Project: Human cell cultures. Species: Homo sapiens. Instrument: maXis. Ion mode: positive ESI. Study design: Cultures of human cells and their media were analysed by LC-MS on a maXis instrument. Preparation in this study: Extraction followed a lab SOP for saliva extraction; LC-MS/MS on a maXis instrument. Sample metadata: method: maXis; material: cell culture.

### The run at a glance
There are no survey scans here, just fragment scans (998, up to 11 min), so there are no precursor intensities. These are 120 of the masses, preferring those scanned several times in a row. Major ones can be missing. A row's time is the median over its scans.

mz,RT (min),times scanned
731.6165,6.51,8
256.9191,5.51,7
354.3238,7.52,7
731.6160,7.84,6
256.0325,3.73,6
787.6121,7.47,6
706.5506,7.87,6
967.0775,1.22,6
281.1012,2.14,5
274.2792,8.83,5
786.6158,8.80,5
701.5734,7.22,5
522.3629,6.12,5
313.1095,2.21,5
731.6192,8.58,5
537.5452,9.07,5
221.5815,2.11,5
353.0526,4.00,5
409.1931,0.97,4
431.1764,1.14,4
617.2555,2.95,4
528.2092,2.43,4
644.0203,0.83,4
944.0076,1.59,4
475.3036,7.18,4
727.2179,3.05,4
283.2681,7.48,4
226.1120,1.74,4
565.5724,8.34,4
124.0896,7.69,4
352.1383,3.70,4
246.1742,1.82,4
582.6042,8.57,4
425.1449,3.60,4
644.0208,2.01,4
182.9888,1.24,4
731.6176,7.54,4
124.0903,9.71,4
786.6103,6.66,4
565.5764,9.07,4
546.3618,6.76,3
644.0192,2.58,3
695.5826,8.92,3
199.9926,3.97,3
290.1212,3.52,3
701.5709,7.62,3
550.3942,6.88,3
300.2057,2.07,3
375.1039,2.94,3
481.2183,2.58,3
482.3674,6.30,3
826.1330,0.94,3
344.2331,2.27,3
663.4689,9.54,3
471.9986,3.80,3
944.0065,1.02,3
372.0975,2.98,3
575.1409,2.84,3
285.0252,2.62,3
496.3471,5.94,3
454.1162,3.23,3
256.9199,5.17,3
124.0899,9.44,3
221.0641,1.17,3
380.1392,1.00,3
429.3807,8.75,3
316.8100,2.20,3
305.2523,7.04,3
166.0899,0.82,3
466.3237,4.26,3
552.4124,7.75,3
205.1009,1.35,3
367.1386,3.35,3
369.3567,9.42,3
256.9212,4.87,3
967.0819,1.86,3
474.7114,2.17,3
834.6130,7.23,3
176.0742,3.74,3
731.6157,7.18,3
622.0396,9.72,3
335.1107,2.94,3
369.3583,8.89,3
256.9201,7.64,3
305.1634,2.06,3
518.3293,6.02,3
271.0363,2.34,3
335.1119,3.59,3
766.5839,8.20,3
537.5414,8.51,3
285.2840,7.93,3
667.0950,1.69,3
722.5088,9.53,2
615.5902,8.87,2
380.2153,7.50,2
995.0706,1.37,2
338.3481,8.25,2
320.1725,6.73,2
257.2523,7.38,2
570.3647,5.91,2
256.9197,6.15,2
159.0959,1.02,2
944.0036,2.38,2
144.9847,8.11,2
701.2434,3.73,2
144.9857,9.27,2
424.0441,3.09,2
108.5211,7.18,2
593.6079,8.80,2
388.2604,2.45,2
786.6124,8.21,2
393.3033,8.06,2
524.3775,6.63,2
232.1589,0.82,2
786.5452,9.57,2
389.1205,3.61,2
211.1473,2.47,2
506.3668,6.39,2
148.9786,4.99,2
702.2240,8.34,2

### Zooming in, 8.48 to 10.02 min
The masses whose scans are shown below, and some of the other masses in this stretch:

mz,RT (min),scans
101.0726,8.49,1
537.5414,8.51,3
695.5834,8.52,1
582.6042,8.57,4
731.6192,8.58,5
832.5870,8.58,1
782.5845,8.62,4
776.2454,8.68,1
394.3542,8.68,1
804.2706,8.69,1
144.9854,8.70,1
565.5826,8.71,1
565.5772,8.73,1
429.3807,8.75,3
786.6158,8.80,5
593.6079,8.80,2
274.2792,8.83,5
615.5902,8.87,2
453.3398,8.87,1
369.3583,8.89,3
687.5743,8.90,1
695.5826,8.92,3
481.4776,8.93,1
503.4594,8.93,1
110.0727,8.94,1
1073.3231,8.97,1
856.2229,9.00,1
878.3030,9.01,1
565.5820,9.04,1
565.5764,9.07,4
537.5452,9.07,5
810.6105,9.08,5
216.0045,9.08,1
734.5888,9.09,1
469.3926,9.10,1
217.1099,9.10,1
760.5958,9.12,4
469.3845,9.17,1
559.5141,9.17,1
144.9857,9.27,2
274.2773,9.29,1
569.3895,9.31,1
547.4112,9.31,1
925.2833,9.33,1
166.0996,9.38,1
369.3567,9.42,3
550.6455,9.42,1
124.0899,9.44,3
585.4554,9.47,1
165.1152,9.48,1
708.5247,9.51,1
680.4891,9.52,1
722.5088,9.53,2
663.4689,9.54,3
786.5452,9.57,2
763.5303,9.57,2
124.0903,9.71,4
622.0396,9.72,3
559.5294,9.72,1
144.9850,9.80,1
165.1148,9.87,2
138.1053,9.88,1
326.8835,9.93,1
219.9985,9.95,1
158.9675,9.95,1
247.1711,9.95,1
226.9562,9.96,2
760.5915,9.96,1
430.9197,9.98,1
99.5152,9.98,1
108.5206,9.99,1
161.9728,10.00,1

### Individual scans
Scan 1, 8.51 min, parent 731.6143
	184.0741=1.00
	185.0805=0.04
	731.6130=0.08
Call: Fragments are those of a sphingomyelin. Mass fits SM 36:1;O2, C41H83N2O6P, as [M+H]+.
Peak assignments:
  184.0741 C5H15NO4P+
  731.6130 C41H84N2O6P+ (precursor)

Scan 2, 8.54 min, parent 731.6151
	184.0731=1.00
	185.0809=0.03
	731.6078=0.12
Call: Fragments are those of a sphingomyelin. Mass fits SM 36:1;O2, C41H83N2O6P, as [M+H]+. Sum composition; the individual chains are not resolved.
Peak assignments:
  184.0731 C5H15NO4P+
  731.6078 C41H84N2O6P+ (precursor)

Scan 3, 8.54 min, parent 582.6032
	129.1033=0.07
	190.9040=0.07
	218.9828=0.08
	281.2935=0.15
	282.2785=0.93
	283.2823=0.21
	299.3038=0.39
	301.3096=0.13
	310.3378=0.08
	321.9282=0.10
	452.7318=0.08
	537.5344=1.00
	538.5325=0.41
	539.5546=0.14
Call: [M+NH4]+ of C36H72N2O2; a weak lead is N-[2-(hexadecanoylamino)ethyl]octadecanamide, CCCCCCCCCCCCCCCCCC(=O)NCCNC(=O)CCCCCCCCCCCCCCC or something close to it. This scan alone may not settle the call.
Peak assignments:
  129.1033 C6H13N2O+
  281.2935 C18H37N2+
  282.2785 C18H36NO+
  299.3038 C18H39N2O+
  301.3096 C19H41O2+
  537.5344 C34H69N2O2+ (C2H7N lost)
  538.5325 C33H68N3O2+ (C3H8 lost)
  539.5546 C34H71N2O2+ (C2H5N lost)

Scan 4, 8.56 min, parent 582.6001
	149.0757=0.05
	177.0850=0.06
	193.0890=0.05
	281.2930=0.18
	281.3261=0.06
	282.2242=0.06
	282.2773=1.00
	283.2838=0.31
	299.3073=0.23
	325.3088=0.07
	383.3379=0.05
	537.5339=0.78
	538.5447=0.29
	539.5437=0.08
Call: [M+NH4]+ of C36H72N2O2; a weak lead is N-[2-(hexadecanoylamino)ethyl]octadecanamide, CCCCCCCCCCCCCCCCCC(=O)NCCNC(=O)CCCCCCCCCCCCCCC or something close to it.
Peak assignments:
  282.2773 C18H36NO+
  299.3073 C18H39N2O+
  325.3088 C21H41O2+
  537.5339 C34H69N2O2+ (C2H7N lost)

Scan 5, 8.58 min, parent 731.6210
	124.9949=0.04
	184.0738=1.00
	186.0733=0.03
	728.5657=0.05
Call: Composition C41H84N2O6P+; not identified further.
Peak assignments:
  184.0738 C5H15NO4P+

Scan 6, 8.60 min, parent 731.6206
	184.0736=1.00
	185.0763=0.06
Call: Composition C41H84N2O6P+; not identified further. Class: Sphingolipids.
Peak assignments:
  184.0736 C5H15NO4P+

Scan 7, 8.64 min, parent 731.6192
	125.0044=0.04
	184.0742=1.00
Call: Composition C41H84N2O6P+; not identified further. Class: Sphingolipids.
Peak assignments:
  184.0742 C5H15NO4P+

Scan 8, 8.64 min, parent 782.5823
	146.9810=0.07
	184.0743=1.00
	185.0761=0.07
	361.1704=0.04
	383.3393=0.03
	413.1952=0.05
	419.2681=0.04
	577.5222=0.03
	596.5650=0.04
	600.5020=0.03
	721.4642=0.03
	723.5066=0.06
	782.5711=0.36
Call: Ion formula probably C44H81NO8P+. Class: Glycerophospholipids.
Peak assignments:
  184.0743 C5H15NO4P+
  723.5066 C41H72O8P+ (C3H9N lost)
  782.5711 C44H81NO8P+ (precursor)

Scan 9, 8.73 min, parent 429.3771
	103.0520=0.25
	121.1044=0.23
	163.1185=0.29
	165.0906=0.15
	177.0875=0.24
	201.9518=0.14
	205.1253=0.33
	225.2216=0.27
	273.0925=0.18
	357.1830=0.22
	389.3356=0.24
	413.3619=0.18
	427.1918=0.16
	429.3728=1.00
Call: Ion formula probably C29H49O2+. This scan alone may not settle the call. Much of the strong signal is not assigned to this ion.

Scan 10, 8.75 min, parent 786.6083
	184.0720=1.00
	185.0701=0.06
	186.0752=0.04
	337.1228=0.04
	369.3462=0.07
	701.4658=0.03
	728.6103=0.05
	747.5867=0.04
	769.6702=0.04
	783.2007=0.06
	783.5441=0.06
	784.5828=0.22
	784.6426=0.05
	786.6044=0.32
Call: PC 36:2, C44H84NO8P, [M+H]+; phosphatidylcholine by its class-specific fragments.

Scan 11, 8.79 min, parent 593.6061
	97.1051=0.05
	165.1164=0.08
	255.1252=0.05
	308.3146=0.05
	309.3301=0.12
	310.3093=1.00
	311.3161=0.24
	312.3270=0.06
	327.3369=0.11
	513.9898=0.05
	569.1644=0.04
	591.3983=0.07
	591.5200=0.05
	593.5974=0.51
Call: [M+H]+ of C38H76N2O2; probably CCCCCCCCCCCCCCCCCC(=O)NCCNC(=O)CCCCCCCCCCCCCCCCC or a near isomer. Class: Fatty Acyls.
Peak assignments:
  309.3301 C20H41N2+
  310.3093 C20H40NO+
  312.3270 C20H42NO+
  327.3369 C20H43N2O+
  593.5974 C38H77N2O2+ (precursor)

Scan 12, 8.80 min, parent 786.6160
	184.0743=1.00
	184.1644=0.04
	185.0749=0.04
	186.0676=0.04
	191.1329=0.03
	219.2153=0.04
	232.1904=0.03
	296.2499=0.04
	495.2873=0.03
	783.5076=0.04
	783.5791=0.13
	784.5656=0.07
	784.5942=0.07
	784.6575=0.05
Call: Ion formula probably C44H85NO8P+. Class: Glycerophospholipids. This scan alone may not settle the call.
Peak assignments:
  184.0743 C5H15NO4P+

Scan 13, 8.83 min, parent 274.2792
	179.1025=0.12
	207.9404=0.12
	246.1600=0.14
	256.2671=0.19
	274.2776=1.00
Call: Ion formula probably C16H36NO2+. This scan alone may not settle the call.

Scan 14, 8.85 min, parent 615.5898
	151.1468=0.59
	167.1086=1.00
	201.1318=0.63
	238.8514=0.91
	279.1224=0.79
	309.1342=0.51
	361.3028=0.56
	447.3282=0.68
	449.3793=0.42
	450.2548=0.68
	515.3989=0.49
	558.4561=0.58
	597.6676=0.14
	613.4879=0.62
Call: Elutes with scan 11, and the two masses fit one molecule, C38H76N2O2, as [M+H]+ there and [M+Na]+ here. That would make the ion C38H76N2NaO2+.

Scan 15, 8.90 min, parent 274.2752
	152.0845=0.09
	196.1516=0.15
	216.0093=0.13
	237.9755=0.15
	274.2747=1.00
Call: Ion formula probably C16H36NO2+. This scan alone may not settle the call.

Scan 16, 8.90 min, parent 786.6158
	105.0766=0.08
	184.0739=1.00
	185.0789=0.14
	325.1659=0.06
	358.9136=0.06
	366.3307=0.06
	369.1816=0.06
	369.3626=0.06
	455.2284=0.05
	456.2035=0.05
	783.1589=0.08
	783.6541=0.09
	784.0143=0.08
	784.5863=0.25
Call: Ion formula probably C44H85NO8P+. This scan alone may not settle the call.
Peak assignments:
  184.0739 C5H15NO4P+

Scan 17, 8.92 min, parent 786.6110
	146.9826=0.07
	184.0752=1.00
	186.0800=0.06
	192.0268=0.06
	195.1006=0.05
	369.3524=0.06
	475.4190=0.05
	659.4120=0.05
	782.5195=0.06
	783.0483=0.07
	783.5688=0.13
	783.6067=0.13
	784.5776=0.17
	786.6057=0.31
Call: Ion formula probably C44H85NO8P+.
Peak assignments:
  192.0268 C2H11NO7P+
  195.1006 C11H15O3+
  369.3524 C27H45+
  475.4190 C31H55O3+
  786.6057 C44H85NO8P+ (precursor)

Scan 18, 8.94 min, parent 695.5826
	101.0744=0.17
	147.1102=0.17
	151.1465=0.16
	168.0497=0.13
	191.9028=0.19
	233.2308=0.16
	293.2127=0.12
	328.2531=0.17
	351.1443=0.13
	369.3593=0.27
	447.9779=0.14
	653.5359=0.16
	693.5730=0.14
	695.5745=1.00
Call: Losses from the precursor: C3H6 to 653.5359. Formula: undetermined. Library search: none.

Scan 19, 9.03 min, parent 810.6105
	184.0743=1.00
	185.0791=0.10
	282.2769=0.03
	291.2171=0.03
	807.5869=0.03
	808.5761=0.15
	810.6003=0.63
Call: Lipid: PC 38:4 (C46H84NO8P, [M+H]+). Only the total of carbons and double bonds is known.
Peak assignments:
  184.0743 C5H15NO4P+
  810.6003 C46H85NO8P+ (precursor)

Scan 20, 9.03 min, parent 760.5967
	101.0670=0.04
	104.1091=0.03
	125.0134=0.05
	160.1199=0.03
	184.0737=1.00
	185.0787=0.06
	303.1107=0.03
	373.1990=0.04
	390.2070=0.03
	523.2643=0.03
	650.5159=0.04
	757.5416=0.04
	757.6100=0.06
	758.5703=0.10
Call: Ion C42H83NO8P+, likely [M+H]+ of C42H82NO8P; structure open. Class: Glycerophospholipids.
Peak assignments:
  184.0737 C5H15NO4P+
  650.5159 C35H73NO7P+ (C7H10O lost)

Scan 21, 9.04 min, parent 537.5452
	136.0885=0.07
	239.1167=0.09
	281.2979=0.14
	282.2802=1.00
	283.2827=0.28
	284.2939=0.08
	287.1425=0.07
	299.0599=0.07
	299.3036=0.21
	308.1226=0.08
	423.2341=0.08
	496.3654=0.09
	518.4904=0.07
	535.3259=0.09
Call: [M+H]+ of C34H68N2O2; a weak lead is N-[2-(hexadecanoylamino)ethyl]hexadecanamide, CCCCCCCCCCCCCCCC(=O)NCCNC(=O)CCCCCCCCCCCCCCC or something close to it. Class: Fatty Acyls.
Chance of each structure for C34H68N2O2 [M+H]+:
  N-[2-(hexadecanoylamino)ethyl]hexadecanamide, CCCCCCCCCCCCCCCC(=O)NCCNC(=O)CCCCCCCCCCCCCCC, p=39%
  none of these, p=61%
Peak assignments:
  281.2979 C18H37N2+
  282.2802 C18H36NO+
  284.2939 C18H38NO+

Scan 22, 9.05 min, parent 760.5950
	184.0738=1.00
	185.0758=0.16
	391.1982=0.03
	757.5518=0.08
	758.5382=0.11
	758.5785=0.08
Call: PC 34:1, C42H82NO8P, [M+H]+; phosphatidylcholine by its class-specific fragments.
Peak assignments:
  184.0738 C5H15NO4P+

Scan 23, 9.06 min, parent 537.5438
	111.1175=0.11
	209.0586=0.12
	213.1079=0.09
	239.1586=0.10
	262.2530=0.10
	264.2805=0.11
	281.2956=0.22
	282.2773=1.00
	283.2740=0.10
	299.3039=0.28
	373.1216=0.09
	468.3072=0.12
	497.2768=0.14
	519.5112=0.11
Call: [M+H]+ of C34H68N2O2; a weak lead is N-[2-(hexadecanoylamino)ethyl]hexadecanamide, CCCCCCCCCCCCCCCC(=O)NCCNC(=O)CCCCCCCCCCCCCCC or something close to it. This scan alone may not settle the call.
Peak assignments:
  111.1175 C8H15+
  262.2530 C18H32N+
  281.2956 C18H37N2+
  282.2773 C18H36NO+
  283.2740 C17H35N2O+
  299.3039 C18H39N2O+

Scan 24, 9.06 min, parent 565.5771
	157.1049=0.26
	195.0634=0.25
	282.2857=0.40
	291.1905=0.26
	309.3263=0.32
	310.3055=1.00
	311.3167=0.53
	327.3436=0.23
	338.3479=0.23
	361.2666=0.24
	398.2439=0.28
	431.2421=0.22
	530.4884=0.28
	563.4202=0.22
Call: Composition C36H73N2O2+; not identified further. This scan alone may not settle the call. Much of the strong signal is not assigned to this ion.

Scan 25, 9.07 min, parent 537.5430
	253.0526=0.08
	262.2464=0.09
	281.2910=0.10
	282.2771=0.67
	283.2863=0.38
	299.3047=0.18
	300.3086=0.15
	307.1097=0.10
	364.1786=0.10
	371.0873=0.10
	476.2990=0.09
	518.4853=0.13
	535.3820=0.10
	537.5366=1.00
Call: Ion formula probably C34H69N2O2+. This scan alone may not settle the call.

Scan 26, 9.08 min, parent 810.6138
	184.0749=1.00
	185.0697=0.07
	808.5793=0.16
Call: Ion C46H85NO8P+, likely [M+H]+ of C46H84NO8P; structure open. Class: Glycerophospholipids.

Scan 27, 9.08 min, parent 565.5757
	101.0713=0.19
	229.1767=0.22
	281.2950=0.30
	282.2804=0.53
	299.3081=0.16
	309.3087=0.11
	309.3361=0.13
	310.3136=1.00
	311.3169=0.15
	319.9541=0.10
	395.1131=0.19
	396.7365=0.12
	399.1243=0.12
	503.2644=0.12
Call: [M+H]+ of C36H72N2O2; a weak lead is N-[2-(hexadecanoylamino)ethyl]octadecanamide, CCCCCCCCCCCCCCCCCC(=O)NCCNC(=O)CCCCCCCCCCCCCCC or something close to it. This scan alone may not settle the call.
Peak assignments:
  101.0713 C4H9N2O+
  281.2950 C18H37N2+
  282.2804 C18H36NO+
  299.3081 C18H39N2O+
  310.3136 C20H40NO+

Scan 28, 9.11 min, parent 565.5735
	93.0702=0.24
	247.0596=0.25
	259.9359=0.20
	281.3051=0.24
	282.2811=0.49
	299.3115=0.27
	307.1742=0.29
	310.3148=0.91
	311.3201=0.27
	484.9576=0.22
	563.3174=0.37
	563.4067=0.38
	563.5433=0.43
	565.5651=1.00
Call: Composition C36H73N2O2+; not identified further. This scan alone may not settle the call.

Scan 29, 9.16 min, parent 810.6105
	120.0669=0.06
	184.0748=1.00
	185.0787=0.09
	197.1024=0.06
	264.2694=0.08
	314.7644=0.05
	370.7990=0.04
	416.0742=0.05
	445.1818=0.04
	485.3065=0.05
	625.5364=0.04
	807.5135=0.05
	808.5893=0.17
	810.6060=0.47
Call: PC 38:4, C46H84NO8P, [M+H]+; phosphatidylcholine by its class-specific fragments.
Peak assignments:
  120.0669 C4H10NO3+
  264.2694 C18H34N+
  485.3065 C26H46O6P+
  810.6060 C46H85NO8P+ (precursor)

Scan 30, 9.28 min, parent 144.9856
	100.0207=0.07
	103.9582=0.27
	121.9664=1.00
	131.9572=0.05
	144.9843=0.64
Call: Ion formula probably C5H2N2NaS+. This scan alone may not settle the call. Much of the strong signal is not assigned to this ion.

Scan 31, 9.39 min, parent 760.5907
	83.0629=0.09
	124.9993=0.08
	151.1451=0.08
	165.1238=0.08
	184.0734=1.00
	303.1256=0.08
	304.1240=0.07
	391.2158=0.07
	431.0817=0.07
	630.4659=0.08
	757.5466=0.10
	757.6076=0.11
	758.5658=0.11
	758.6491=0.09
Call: Fragments are those of a phosphatidylcholine. Mass fits PC 34:1, C42H82NO8P, as [M+H]+. Only the total of carbons and double bonds is known.
Peak assignments:
  124.9993 C2H6O4P+
  184.0734 C5H15NO4P+
  303.1256 C17H19O5+

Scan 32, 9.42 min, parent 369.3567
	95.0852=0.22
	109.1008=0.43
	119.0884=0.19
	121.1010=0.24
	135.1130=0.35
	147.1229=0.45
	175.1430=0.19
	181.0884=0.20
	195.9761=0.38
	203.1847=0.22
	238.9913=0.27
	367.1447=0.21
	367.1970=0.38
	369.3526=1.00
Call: Ion formula probably C27H45+. This scan alone may not settle the call. Much of the strong signal is not assigned to this ion.

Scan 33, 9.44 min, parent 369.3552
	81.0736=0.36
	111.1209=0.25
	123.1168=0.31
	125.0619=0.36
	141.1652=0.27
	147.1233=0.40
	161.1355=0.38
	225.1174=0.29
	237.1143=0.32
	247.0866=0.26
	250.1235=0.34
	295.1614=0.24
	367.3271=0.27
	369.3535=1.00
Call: Ion formula probably C27H45+. This scan alone may not settle the call.

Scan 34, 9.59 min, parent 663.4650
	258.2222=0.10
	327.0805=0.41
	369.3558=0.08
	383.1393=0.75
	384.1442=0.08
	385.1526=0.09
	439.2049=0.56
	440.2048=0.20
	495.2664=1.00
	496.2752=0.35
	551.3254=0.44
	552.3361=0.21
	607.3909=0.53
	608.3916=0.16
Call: Likely Tris(2,4-di-tert-butylphenyl)phosphate, CC(C)(C)c1ccc(OP(=O)(Oc2ccc(C(C)(C)C)cc2C(C)(C)C)Oc2ccc(C(C)(C)C)cc2C(C)(C)C)c(C(C)(C)C)c1 (C42H63O4P, [M+H]+). Class: Organic phosphoric acids and derivatives.
Chance of each structure for C42H63O4P [M+H]+:
  Tris(2,4-di-tert-butylphenyl)phosphate, CC(C)(C)c1ccc(OP(=O)(Oc2ccc(C(C)(C)C)cc2C(C)(C)C)Oc2ccc(C(C)(C)C)cc2C(C)(C)C)c(C(C)(C)C)c1, p=81%
  none of these, p=19%
Peak assignments:
  369.3558 C27H45+
  383.1393 C22H24O4P+
  439.2049 C26H32O4P+
  495.2664 C30H40O4P+ (C12H24 lost)
  551.3254 C34H48O4P+ (C8H16 lost)
  607.3909 C38H56O4P+ (C4H8 lost)

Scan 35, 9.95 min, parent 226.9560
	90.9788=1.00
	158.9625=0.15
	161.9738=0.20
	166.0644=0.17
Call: Probably not a sample metabolite as such: salt cluster ion, C3HO4F3Na3+. This scan alone may not settle the call.

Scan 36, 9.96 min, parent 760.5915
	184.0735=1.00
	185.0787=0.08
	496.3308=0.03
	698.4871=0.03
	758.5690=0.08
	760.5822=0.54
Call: Lipid: PC 34:1 (C42H82NO8P, [M+H]+).
Peak assignments:
  184.0735 C5H15NO4P+
  760.5822 C42H83NO8P+ (precursor)

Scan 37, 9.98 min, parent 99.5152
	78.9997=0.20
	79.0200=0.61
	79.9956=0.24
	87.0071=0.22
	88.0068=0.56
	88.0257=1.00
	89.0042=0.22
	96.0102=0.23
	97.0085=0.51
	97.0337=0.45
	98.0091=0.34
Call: Formula: undetermined. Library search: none.

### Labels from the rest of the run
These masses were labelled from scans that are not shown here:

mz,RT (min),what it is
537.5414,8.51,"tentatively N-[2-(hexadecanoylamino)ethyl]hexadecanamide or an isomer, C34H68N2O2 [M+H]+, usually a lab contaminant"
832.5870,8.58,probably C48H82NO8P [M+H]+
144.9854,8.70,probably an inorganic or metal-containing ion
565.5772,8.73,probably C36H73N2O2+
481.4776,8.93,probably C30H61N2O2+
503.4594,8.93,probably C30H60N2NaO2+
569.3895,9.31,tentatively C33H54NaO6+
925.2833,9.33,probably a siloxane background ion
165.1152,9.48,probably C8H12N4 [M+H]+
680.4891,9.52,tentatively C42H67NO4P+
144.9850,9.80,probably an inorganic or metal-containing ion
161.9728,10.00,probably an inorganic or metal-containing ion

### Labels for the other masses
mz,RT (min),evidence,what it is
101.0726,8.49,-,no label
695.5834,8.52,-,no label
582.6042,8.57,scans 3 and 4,"tentatively N-[2-(hexadecanoylamino)ethyl]octadecanamide or an isomer, C36H72N2O2 [M+NH4]+, usually a lab contaminant"
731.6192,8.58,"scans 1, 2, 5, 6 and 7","SM 36:1;O2, C41H83N2O6P [M+H]+"
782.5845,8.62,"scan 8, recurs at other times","tentatively C44H81NO8P+ (perhaps background, or a peak's tail)"
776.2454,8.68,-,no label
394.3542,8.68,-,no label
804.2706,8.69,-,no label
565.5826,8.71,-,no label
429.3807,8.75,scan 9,tentatively C29H49O2+ (the spectrum may be mixed)
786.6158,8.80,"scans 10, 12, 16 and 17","PC 36:2, C44H84NO8P [M+H]+"
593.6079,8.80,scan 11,"likely CCCCCCCCCCCCCCCCCC(=O)NCCNC(=O)CCCCCCCCCCCCCCCCC or an isomer, C38H76N2O2 [M+H]+, usually a lab contaminant"
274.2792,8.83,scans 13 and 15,tentatively C16H36NO2+
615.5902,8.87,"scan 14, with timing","probably [M+Na]+ of the molecule that gives 593.6079 (C38H76N2O2), usually a lab contaminant"
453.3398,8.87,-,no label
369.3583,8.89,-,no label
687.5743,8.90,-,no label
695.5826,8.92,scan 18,no label
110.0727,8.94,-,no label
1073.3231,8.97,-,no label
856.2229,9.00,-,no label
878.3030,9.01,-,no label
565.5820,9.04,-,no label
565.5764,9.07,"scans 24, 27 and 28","tentatively N-[2-(hexadecanoylamino)ethyl]octadecanamide or an isomer, C36H72N2O2 [M+H]+, usually a lab contaminant"
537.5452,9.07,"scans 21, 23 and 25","tentatively N-[2-(hexadecanoylamino)ethyl]hexadecanamide or an isomer, C34H68N2O2 [M+H]+, usually a lab contaminant"
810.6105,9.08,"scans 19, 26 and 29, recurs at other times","PC 38:4, C46H84NO8P [M+H]+ (perhaps background, or a peak's tail)"
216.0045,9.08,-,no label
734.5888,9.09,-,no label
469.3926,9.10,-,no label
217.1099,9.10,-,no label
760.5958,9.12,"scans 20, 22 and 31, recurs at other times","PC 34:1, C42H82NO8P [M+H]+ (perhaps background, or a peak's tail)"
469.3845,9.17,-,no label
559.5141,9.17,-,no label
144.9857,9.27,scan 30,tentatively C5H2N2NaS+ (the spectrum may be mixed)
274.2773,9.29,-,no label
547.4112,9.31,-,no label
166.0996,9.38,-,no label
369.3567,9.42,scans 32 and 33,tentatively C27H45+ (the spectrum may be mixed)
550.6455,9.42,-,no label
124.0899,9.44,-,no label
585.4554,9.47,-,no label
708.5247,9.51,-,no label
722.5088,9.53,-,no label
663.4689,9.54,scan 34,"likely Tris(2,4-di-tert-butylphenyl)phosphate, C42H63O4P [M+H]+, usually a lab contaminant"
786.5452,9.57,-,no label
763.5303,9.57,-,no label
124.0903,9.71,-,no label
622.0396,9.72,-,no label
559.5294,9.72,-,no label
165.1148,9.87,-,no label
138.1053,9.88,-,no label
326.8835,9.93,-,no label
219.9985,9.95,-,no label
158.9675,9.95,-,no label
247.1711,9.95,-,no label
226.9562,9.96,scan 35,probably a salt cluster ion
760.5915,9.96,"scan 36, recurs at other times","PC 34:1, C42H82NO8P [M+H]+ (perhaps background, or a peak's tail)"
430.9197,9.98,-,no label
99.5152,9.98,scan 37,no label
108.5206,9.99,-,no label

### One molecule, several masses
- At 8.80 min, 2 masses probably come from one molecule, likely CCCCCCCCCCCCCCCCCC(=O)NCCNC(=O)CCCCCCCCCCCCCCCCC or an isomer (C38H76N2O2), usually a lab contaminant: 593.6079 [M+H]+ and 615.5902 [M+Na]+.